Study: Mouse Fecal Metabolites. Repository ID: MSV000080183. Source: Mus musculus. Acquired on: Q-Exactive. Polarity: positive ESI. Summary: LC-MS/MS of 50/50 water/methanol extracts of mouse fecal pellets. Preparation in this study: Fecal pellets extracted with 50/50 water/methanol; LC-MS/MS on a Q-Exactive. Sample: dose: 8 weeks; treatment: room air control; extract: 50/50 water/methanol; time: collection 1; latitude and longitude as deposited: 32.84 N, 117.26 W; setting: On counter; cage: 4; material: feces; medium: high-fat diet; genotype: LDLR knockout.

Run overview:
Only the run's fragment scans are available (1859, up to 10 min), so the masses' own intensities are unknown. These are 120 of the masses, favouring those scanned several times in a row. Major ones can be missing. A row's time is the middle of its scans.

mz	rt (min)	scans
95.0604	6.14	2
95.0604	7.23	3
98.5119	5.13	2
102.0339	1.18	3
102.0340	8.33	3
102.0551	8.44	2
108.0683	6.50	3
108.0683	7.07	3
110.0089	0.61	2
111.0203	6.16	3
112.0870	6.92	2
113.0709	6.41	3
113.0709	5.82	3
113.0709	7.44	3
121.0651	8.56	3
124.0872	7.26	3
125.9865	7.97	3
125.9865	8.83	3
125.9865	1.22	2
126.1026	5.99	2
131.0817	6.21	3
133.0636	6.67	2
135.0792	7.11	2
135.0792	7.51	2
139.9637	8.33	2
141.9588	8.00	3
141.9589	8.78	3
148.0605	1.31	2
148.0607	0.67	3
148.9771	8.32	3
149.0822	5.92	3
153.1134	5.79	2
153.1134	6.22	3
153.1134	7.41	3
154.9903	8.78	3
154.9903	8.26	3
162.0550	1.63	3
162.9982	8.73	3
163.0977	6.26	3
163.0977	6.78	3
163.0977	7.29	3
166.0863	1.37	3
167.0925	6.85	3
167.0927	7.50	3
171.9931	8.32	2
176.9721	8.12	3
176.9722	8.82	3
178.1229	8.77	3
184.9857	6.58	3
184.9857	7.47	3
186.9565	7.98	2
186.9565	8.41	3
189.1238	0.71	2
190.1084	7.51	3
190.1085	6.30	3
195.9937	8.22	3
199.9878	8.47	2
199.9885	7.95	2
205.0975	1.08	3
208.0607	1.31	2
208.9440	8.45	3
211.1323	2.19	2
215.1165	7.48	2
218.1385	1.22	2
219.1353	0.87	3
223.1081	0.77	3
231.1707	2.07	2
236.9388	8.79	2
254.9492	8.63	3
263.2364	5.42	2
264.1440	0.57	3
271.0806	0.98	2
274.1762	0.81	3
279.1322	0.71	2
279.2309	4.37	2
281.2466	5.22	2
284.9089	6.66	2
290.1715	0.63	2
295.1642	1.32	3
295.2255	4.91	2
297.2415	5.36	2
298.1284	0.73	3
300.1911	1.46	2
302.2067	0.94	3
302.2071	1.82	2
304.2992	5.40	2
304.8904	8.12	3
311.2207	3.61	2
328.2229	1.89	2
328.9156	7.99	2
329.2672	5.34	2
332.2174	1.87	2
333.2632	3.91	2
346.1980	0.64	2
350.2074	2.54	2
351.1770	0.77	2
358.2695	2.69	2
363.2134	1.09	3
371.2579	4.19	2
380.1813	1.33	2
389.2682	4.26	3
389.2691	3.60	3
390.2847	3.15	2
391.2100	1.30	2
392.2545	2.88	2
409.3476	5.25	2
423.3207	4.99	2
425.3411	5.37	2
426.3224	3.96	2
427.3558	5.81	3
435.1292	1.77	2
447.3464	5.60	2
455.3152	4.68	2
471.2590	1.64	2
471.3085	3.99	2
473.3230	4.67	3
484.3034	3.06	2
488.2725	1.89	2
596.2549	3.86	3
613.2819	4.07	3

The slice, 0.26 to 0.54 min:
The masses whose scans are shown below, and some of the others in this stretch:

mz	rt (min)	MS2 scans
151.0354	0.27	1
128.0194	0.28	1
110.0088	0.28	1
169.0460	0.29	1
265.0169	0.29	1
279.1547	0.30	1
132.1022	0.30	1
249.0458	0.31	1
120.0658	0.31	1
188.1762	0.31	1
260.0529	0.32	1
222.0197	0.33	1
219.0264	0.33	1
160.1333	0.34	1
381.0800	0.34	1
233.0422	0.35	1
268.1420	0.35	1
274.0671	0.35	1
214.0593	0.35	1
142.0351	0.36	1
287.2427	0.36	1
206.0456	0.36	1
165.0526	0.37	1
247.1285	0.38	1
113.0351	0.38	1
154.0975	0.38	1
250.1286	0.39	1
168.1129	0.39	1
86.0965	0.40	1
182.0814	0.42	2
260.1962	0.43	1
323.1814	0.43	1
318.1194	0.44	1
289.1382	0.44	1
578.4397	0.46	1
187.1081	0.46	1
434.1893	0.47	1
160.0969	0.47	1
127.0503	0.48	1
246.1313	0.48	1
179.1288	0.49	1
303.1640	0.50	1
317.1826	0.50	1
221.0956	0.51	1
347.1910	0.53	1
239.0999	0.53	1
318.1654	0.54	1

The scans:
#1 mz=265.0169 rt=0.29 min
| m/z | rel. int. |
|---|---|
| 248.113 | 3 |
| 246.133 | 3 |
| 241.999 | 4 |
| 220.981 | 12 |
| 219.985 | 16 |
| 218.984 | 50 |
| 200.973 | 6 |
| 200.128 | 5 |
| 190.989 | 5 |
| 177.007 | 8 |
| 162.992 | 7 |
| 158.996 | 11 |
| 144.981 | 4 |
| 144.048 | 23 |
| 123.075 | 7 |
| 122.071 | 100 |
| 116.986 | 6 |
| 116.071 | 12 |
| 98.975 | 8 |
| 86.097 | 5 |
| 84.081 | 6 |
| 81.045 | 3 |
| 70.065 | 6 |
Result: Formula: undetermined. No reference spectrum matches.

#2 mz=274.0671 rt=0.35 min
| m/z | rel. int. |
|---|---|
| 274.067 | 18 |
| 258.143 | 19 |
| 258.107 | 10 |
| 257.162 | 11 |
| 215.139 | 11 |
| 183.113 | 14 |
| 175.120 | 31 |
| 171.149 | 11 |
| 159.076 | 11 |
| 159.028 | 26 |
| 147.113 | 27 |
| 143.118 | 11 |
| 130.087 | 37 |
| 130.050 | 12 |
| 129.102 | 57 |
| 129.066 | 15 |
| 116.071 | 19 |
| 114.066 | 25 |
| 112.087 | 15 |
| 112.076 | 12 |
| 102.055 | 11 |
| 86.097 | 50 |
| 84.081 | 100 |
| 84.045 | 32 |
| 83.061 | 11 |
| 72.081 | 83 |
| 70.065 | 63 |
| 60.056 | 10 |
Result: Fragments with one fitting formula: 130.050 C5H8NO3+, 116.071 C5H10NO2+, 102.055 C4H8NO2+, 86.097 C5H12N+, 84.081 C5H10N+, 84.045 C4H6NO+, 83.061 C4H7N2+, 72.081 C4H10N+, 70.065 C4H8N+. Formula candidates: C9H12N3O7+, score 0.29. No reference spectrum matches.

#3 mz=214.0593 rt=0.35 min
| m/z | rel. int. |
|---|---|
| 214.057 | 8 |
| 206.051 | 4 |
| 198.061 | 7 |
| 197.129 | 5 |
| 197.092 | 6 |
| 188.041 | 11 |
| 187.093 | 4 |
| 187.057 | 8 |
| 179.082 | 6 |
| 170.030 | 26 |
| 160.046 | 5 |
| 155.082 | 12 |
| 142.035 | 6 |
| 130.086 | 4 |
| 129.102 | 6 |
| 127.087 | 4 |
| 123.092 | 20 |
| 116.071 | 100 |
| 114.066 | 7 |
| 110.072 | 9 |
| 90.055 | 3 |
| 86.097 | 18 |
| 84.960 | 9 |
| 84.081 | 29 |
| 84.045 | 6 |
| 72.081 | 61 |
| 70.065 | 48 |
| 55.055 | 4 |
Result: Likely Citrulline, NC(=O)NCCCC(N)C(=O)O (C6H13N3O3, [M+K]+). Estimated probability 0.78. Likely class: Carboxylic acids and derivatives. This scan alone may not settle the call.
Structure candidates for C6H13N3O3 [M+K]+, most likely first: 78% Citrulline, NC(=O)NCCCC(N)C(=O)O; 22% not listed
Annotated peaks: 214.057: precursor; 130.086: C6H12NO2+; 129.102: C6H13N2O+; 116.071: C5H10NO2+ from *CCCC(N)C(=O)O; 114.066: C4H8N3O+; 110.072: C5H8N3+; 86.097: C5H12N+; 84.081: C5H10N+; 84.045: C4H6NO+; 72.081: C4H10N+; 70.065: C4H8N+

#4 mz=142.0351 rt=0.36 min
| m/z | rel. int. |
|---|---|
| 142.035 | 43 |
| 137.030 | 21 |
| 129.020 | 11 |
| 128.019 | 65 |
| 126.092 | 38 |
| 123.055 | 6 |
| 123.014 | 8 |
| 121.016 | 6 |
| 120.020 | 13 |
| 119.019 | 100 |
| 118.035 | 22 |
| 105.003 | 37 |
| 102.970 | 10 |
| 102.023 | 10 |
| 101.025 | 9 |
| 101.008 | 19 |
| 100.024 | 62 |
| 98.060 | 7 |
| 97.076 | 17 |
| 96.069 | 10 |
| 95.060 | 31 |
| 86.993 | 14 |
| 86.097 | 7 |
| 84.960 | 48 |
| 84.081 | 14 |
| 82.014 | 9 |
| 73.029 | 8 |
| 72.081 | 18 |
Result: Losses from the precursor: C2H2O to 100.024. Fragments with one fitting formula: 73.029 C3H5O2+. Formula: undetermined. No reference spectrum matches.

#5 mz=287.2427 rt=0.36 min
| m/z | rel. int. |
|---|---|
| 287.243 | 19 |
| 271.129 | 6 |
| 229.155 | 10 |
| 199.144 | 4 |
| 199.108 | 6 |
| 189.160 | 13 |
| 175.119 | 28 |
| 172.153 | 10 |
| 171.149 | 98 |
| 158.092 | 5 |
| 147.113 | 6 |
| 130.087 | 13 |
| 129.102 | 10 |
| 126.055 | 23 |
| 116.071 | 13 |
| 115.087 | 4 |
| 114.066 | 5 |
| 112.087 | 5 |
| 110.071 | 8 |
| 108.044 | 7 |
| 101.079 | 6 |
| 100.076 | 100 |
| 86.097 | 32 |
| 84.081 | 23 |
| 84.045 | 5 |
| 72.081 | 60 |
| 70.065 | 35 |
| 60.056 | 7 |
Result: Fragments with one fitting formula: 116.071 C5H10NO2+, 86.097 C5H12N+, 84.081 C5H10N+, 72.081 C4H10N+, 70.065 C4H8N+. Formula candidates: C14H31N4O2+, score 0.47. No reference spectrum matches.

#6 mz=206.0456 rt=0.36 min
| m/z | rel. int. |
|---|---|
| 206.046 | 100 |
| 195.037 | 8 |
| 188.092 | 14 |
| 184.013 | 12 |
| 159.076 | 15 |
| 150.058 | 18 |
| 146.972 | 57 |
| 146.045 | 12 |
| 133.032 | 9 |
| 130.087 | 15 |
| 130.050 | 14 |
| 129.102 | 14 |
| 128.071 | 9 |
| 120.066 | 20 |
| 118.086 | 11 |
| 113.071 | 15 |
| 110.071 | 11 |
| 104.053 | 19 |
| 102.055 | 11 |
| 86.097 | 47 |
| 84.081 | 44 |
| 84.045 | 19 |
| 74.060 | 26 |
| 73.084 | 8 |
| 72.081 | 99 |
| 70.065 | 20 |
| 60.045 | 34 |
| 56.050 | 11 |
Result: Tentatively choline sulfate, C[N+](C)(C)CCOS(=O)(=O)[O-] (C5H13NO4S, [M+Na]+). Estimated probability 0.58.
Structure candidates, most likely first: 58% choline sulfate, C[N+](C)(C)CCOS(=O)(=O)[O-] as [M+Na]+; 4% (2-hydroxy-2-sulfoethyl)-trimethylazanium, C[N+](C)(C)CC(O)S(=O)(=O)O as [M+Na]+; 38% not listed
Annotated peaks: 206.046: precursor; 146.972: C2H4NaO4S+; 133.032: C5H9O2S+; 130.050: C5H8NO3+; 120.066: C4H10NO3+; 118.086: C5H12NO2+; 104.053: C4H10NS+; 102.055: C4H8NO2+; 86.097: C5H12N+; 84.081: C5H10N+; 84.045: C4H6NO+; 74.060: C3H8NO+; 72.081: C4H10N+; 70.065: C4H8N+; 60.045: C2H6NO+; 56.050: C3H6N+

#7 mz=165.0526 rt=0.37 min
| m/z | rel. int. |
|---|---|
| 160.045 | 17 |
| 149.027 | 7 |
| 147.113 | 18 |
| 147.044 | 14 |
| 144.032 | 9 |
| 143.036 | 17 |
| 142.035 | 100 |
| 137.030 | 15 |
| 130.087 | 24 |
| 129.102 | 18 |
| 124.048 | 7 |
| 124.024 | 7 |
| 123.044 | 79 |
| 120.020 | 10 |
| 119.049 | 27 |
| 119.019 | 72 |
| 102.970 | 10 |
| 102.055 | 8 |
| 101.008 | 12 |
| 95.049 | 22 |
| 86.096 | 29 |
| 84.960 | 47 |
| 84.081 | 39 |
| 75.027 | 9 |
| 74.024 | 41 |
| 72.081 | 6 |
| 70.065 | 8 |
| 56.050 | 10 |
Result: Fragments with one fitting formula: 102.055 C4H8NO2+, 74.024 C2H4NO2+, 56.050 C3H6N+. Formula: undetermined. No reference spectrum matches.

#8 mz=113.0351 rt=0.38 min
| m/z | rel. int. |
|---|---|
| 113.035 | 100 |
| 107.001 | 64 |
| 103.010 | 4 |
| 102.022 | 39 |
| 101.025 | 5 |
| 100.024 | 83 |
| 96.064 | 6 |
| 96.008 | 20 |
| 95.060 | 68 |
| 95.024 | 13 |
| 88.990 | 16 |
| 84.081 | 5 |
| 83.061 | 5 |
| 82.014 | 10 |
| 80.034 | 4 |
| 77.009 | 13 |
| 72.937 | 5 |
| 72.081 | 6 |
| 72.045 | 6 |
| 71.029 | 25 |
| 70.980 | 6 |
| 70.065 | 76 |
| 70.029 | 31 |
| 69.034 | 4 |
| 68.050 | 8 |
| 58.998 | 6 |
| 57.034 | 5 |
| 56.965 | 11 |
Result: C4H5N2O2+; most likely C4H4N2O2 as [M+H]+. No structure assigned. Much of the strong signal is not assigned to this ion.

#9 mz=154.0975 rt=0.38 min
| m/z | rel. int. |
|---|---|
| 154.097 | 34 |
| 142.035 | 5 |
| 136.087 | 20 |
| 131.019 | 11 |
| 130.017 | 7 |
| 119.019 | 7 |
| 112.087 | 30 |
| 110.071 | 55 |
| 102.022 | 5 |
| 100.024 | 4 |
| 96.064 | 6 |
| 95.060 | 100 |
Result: [M+H]+ of C7H11N3O. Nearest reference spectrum N-Acetylhistamine, CC(=O)NCCc1c[nH]cn1; the fit is partial, so an isomer is as likely.
Annotated peaks: 154.097: precursor; 136.087: C7H10N3+; 112.087: C5H10N3+; 95.060: C5H7N2+

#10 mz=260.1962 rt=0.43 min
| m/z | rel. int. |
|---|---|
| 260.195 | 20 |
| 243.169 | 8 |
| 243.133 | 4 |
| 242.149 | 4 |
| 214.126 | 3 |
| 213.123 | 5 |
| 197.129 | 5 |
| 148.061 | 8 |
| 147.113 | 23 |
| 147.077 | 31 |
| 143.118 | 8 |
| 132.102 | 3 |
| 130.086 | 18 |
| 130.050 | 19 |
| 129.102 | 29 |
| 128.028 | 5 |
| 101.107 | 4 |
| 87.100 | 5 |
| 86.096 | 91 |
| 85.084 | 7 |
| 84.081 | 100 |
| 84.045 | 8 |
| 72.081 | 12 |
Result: C12H26N3O3+; most likely C12H25N3O3 as [M+H]+. No structure assigned. Estimated probability 0.96. Likely class: Carboxylic acids and derivatives.
Structure candidates for C12H25N3O3 [M+H]+, most likely first: 9% Lysyl-Isoleucine, CCC(C)C(NC(=O)C(N)CCCCN)C(=O)O; 5% isoleucyl-lysine, CCC(C)C(N)C(=O)NC(CCCCN)C(=O)O; 5% H-Lys-Leu-OH, CC(C)CC(NC(=O)C(N)CCCCN)C(=O)O; 3% 6-amino-2-(2-aminohexanoylamino)hexanoic acid, CCCCC(N)C(=O)NC(CCCCN)C(=O)O; 78% not listed
Annotated peaks: 260.195: precursor; 243.169: C12H23N2O3+; 197.129: C10H17N2O2+; 147.113: C6H15N2O2+; 147.077: C5H11N2O3+; 143.118: C7H15N2O+; 130.086: C6H12NO2+; 130.050: C5H8NO3+; 129.102: C6H13N2O+; 101.107: C5H13N2+; 86.096: C5H12N+; 84.081: C5H10N+; 84.045: C4H6NO+; 72.081: C4H10N+

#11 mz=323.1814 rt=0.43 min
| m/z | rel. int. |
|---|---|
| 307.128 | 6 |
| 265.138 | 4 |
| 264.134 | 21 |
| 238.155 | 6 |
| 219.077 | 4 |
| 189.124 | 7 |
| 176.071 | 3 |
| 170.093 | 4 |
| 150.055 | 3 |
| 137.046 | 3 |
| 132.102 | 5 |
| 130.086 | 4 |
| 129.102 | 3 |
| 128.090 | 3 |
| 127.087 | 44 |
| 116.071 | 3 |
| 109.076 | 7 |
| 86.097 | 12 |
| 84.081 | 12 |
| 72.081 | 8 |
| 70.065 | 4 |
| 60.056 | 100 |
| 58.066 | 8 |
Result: Ion formula probably C14H23N6O3+. Estimated probability 0.58.
Annotated peaks: 264.134: C13H18N3O3+; 238.155: C12H20N3O2+; 189.124: C8H17N2O3+; 132.102: C6H14NO2+; 130.086: C6H12NO2+; 127.087: C6H11N2O+; 109.076: C6H9N2+; 86.097: C5H12N+; 84.081: C5H10N+; 72.081: C4H10N+; 58.066: C3H8N+

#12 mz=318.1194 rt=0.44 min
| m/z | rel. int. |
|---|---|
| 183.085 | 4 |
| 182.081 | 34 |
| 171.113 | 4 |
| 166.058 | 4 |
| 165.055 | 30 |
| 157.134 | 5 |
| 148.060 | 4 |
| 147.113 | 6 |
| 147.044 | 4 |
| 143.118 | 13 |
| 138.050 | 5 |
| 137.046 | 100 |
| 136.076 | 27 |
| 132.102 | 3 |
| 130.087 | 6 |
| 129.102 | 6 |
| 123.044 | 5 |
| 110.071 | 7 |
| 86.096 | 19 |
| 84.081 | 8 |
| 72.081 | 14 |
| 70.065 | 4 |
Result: Fragments with one fitting formula: 86.096 C5H12N+, 84.081 C5H10N+, 72.081 C4H10N+. Formula: undetermined. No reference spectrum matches.

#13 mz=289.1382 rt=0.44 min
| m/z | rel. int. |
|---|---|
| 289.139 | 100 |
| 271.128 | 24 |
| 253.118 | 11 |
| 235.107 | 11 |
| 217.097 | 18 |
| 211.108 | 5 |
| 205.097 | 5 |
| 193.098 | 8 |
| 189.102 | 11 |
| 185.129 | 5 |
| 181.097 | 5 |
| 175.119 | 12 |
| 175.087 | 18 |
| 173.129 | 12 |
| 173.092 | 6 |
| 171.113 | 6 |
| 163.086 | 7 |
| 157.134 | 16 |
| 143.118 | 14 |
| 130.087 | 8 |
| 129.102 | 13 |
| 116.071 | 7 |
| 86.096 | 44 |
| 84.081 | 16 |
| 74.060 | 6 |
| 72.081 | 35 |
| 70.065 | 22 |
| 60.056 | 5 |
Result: C12H21N2O6+; most likely C12H20N2O6 as [M+H]+. No structure assigned. Estimated probability 0.77.
Annotated peaks: 289.139: precursor; 271.128: C12H19N2O5+; 253.118: C12H17N2O4+; 235.107: C12H15N2O3+; 217.097: C12H13N2O2+; 211.108: C10H15N2O3+; 205.097: C11H13N2O2+; 193.098: C10H13N2O2+; 189.102: C11H13N2O+; 185.129: C9H17N2O2+; 181.097: C9H13N2O2+; 175.087: C10H11N2O+; 173.129: C8H17N2O2+; 173.092: C7H13N2O3+; 171.113: C8H15N2O2+; 163.086: C9H11N2O+; 157.134: C8H17N2O+; 143.118: C7H15N2O+; 130.087: C6H12NO2+; 129.102: C6H13N2O+; 116.071: C5H10NO2+; 86.096: C5H12N+; 84.081: C5H10N+; 74.060: C3H8NO+; 72.081: C4H10N+; 70.065: C4H8N+

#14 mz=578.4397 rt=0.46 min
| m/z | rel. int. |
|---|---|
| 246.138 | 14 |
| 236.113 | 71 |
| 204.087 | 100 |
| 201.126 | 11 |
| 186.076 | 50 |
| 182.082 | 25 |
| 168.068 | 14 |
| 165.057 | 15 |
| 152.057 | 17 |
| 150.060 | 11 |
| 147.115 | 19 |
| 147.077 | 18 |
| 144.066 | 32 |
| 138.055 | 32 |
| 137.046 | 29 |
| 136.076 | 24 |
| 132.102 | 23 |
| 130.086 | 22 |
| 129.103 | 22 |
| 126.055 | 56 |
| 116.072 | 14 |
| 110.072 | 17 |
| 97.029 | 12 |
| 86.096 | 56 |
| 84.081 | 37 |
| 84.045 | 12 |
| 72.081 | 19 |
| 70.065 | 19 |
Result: Fragments with one fitting formula: 144.066 C6H10NO3+, 97.029 C5H5O2+, 86.096 C5H12N+, 84.081 C5H10N+, 84.045 C4H6NO+, 72.081 C4H10N+, 70.065 C4H8N+. Formula: undetermined. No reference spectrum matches.

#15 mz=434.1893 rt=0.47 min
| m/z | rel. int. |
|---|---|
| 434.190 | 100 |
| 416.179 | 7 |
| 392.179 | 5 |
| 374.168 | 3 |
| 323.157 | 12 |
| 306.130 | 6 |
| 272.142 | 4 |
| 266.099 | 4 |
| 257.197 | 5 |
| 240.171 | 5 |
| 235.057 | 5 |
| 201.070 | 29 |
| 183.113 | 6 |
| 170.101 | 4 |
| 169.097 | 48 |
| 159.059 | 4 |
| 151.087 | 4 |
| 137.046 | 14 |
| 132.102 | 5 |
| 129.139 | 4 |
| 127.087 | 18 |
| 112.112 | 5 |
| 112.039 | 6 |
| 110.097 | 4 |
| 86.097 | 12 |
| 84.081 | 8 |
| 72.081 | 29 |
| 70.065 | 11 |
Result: C17H32N5O4S2+; most likely C17H31N5O4S2 as [M+H]+. No structure assigned. Estimated probability 0.85. Likely class: Carboxylic acids and derivatives.
Annotated peaks: 434.190: precursor; 416.179: C17H30N5O3S2+; 392.179: C15H30N5O3S2+; 374.168: C15H28N5O2S2+; 323.157: C12H27N4O2S2+; 272.142: C12H22N3O2S+; 266.099: C9H20N3O2S2+; 257.197: C12H25N4O2+; 240.171: C12H22N3O2+; 183.113: C9H15N2O2+; 169.097: C8H13N2O2+; 159.059: C6H11N2OS+; 151.087: C8H11N2O+; 132.102: C6H14NO2+; 129.139: C7H17N2+; 127.087: C6H11N2O+; 112.112: C7H14N+; 112.039: C5H6NO2+; 110.097: C7H12N+; 86.097: C5H12N+; 84.081: C5H10N+; 72.081: C4H10N+; 70.065: C4H8N+

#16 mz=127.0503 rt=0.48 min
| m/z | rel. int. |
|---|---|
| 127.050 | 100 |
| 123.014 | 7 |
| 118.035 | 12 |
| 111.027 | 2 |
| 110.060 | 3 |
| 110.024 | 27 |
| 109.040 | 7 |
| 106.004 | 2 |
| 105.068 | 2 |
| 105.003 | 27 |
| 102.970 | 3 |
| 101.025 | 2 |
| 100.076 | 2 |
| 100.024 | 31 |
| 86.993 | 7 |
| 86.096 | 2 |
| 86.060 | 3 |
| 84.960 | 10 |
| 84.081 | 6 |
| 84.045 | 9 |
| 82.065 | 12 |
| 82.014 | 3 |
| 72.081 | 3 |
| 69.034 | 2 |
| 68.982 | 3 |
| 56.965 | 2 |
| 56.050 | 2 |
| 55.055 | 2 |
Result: Ion formula C5H7N2O2+; adduct and structure open. This scan alone may not settle the call.

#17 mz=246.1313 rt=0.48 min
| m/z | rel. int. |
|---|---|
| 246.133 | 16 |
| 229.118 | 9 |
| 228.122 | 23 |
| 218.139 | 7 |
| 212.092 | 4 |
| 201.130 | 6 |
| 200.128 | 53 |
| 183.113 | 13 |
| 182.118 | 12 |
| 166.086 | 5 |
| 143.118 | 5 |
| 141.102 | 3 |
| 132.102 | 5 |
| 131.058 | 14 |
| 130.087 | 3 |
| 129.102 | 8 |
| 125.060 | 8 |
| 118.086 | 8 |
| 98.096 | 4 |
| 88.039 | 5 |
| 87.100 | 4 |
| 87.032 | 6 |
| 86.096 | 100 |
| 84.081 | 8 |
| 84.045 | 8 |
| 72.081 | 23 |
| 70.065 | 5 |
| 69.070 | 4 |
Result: C11H20NO5+; most likely C11H19NO5 as [M+H]+. No structure assigned. Estimated probability 0.86.
Annotated peaks: 246.133: precursor; 228.122: C11H18NO4+; 218.139: C10H20NO4+; 200.128: C10H18NO3+; 182.118: C10H16NO2+; 166.086: C9H12NO2+; 132.102: C6H14NO2+; 125.060: C7H9O2+; 118.086: C5H12NO2+; 88.039: C3H6NO2+; 86.096: C5H12N+; 84.081: C5H10N+; 84.045: C4H6NO+; 72.081: C4H10N+; 70.065: C4H8N+

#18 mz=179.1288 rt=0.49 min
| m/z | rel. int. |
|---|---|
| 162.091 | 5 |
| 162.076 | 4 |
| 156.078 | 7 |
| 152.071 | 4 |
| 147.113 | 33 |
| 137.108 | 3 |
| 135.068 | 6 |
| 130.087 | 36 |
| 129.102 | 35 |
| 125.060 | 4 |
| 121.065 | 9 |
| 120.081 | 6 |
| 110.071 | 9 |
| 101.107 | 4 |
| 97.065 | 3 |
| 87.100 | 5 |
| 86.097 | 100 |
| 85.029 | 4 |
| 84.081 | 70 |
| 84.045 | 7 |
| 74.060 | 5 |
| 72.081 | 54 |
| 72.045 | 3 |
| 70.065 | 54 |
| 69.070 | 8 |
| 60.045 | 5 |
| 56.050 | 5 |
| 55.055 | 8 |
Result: Ion formula probably C9H15N4+. The call may need more than this one scan. Estimated probability 0.69.
Annotated peaks: 135.068: C6H7N4+; 120.081: C8H10N+; 110.071: C5H8N3+; 101.107: C5H13N2+; 86.097: C5H12N+; 84.081: C5H10N+; 72.081: C4H10N+; 70.065: C4H8N+; 69.070: C5H9+; 56.050: C3H6N+; 55.055: C4H7+

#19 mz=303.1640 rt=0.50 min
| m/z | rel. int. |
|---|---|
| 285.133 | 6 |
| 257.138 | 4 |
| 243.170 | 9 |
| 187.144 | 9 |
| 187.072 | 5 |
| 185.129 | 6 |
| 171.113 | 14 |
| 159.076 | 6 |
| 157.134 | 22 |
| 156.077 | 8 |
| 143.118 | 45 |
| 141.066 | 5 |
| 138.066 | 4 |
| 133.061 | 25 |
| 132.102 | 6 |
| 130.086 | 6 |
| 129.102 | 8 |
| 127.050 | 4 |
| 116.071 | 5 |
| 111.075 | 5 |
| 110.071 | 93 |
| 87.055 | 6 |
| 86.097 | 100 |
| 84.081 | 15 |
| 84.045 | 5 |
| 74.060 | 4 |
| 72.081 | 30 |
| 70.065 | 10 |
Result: C12H23N4O5+; most likely C12H22N4O5 as [M+H]+. No structure assigned. This scan alone may not settle the call. Estimated probability 0.75.
Annotated peaks: 187.144: C9H19N2O2+; 187.072: C7H11N2O4+; 185.129: C9H17N2O2+; 171.113: C8H15N2O2+; 159.076: C6H11N2O3+; 157.134: C8H17N2O+; 156.077: C6H10N3O2+; 143.118: C7H15N2O+; 141.066: C6H9N2O2+; 138.066: C6H8N3O+; 133.061: C4H9N2O3+; 132.102: C6H14NO2+; 130.086: C6H12NO2+; 129.102: C6H13N2O+; 127.050: C5H7N2O2+; 116.071: C5H10NO2+; 110.071: C5H8N3+; 87.055: C3H7N2O+; 86.097: C5H12N+; 84.081: C5H10N+; 84.045: C4H6NO+; 74.060: C3H8NO+; 72.081: C4H10N+; 70.065: C4H8N+

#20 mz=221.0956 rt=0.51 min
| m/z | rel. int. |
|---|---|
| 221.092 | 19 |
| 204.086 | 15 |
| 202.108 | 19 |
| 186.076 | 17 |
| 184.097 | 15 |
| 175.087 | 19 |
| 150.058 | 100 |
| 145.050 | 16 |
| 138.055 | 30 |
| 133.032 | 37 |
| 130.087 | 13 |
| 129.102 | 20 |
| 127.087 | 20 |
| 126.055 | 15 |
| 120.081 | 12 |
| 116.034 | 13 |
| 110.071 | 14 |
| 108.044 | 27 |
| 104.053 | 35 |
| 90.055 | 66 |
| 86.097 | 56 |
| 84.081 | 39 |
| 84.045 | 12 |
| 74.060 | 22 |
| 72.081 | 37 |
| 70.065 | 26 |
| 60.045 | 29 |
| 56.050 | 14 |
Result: C8H17N2O3S+; most likely C8H16N2O3S as [M+H]+. No structure assigned. Estimated probability 0.99.
Annotated peaks: 150.058: C5H12NO2S+; 138.055: C7H8NO2+; 133.032: C5H9O2S+; 130.087: C6H12NO2+; 129.102: C6H13N2O+; 127.087: C6H11N2O+; 126.055: C6H8NO2+; 120.081: C8H10N+; 116.034: C4H6NO3+; 108.044: C6H6NO+; 104.053: C4H10NS+; 90.055: C3H8NO2+; 86.097: C5H12N+; 84.081: C5H10N+; 84.045: C4H6NO+; 74.060: C3H8NO+; 72.081: C4H10N+; 70.065: C4H8N+; 60.045: C2H6NO+; 56.050: C3H6N+

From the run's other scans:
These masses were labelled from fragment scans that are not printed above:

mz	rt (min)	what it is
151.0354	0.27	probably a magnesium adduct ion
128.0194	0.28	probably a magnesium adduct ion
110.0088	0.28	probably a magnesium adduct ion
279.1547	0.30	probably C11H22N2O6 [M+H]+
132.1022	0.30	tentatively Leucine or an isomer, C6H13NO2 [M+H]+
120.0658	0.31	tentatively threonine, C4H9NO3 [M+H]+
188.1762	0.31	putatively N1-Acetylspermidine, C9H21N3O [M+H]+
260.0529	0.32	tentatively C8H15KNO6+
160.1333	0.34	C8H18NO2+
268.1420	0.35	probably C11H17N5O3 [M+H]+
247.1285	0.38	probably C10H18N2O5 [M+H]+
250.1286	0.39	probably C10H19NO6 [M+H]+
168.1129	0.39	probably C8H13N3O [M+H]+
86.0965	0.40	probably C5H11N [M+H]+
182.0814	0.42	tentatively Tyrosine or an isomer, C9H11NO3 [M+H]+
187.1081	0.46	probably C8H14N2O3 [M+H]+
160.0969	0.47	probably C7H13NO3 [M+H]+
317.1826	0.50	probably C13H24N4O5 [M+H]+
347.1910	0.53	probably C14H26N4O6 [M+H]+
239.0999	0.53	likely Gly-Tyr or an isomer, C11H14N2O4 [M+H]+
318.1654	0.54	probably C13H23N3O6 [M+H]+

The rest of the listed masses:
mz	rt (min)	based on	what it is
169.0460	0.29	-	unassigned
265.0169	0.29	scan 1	unassigned
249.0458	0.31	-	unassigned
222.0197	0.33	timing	probably [M+K]+ of the molecule that gives 206.0456 (tentatively choline sulfate)
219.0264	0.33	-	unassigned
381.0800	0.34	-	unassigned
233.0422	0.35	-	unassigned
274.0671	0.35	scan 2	unassigned
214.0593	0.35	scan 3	likely Citrulline, C6H13N3O3 [M+K]+
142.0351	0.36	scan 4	unassigned
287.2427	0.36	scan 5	unassigned
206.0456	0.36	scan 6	tentatively choline sulfate, C5H13NO4S [M+Na]+
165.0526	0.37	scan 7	unassigned
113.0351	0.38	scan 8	probably C4H4N2O2 [M+H]+ (the spectrum may be mixed)
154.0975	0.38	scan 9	tentatively N-Acetylhistamine or an isomer, C7H11N3O [M+H]+
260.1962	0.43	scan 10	probably C12H25N3O3 [M+H]+
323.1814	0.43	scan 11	tentatively C14H23N6O3+
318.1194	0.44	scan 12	unassigned
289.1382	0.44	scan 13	probably C12H20N2O6 [M+H]+
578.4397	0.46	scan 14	unassigned
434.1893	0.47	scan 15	probably C17H31N5O4S2 [M+H]+
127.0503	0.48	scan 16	probably C5H7N2O2+
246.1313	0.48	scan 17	probably C11H19NO5 [M+H]+
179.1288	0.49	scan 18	tentatively C9H15N4+
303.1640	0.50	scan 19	probably C12H22N4O5 [M+H]+
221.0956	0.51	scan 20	probably C8H16N2O3S [M+H]+

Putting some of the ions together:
- At 0.36 min, 2 masses probably come from one molecule, tentatively choline sulfate (C5H13NO4S): 206.0456 [M+Na]+ and 222.0197 [M+K]+.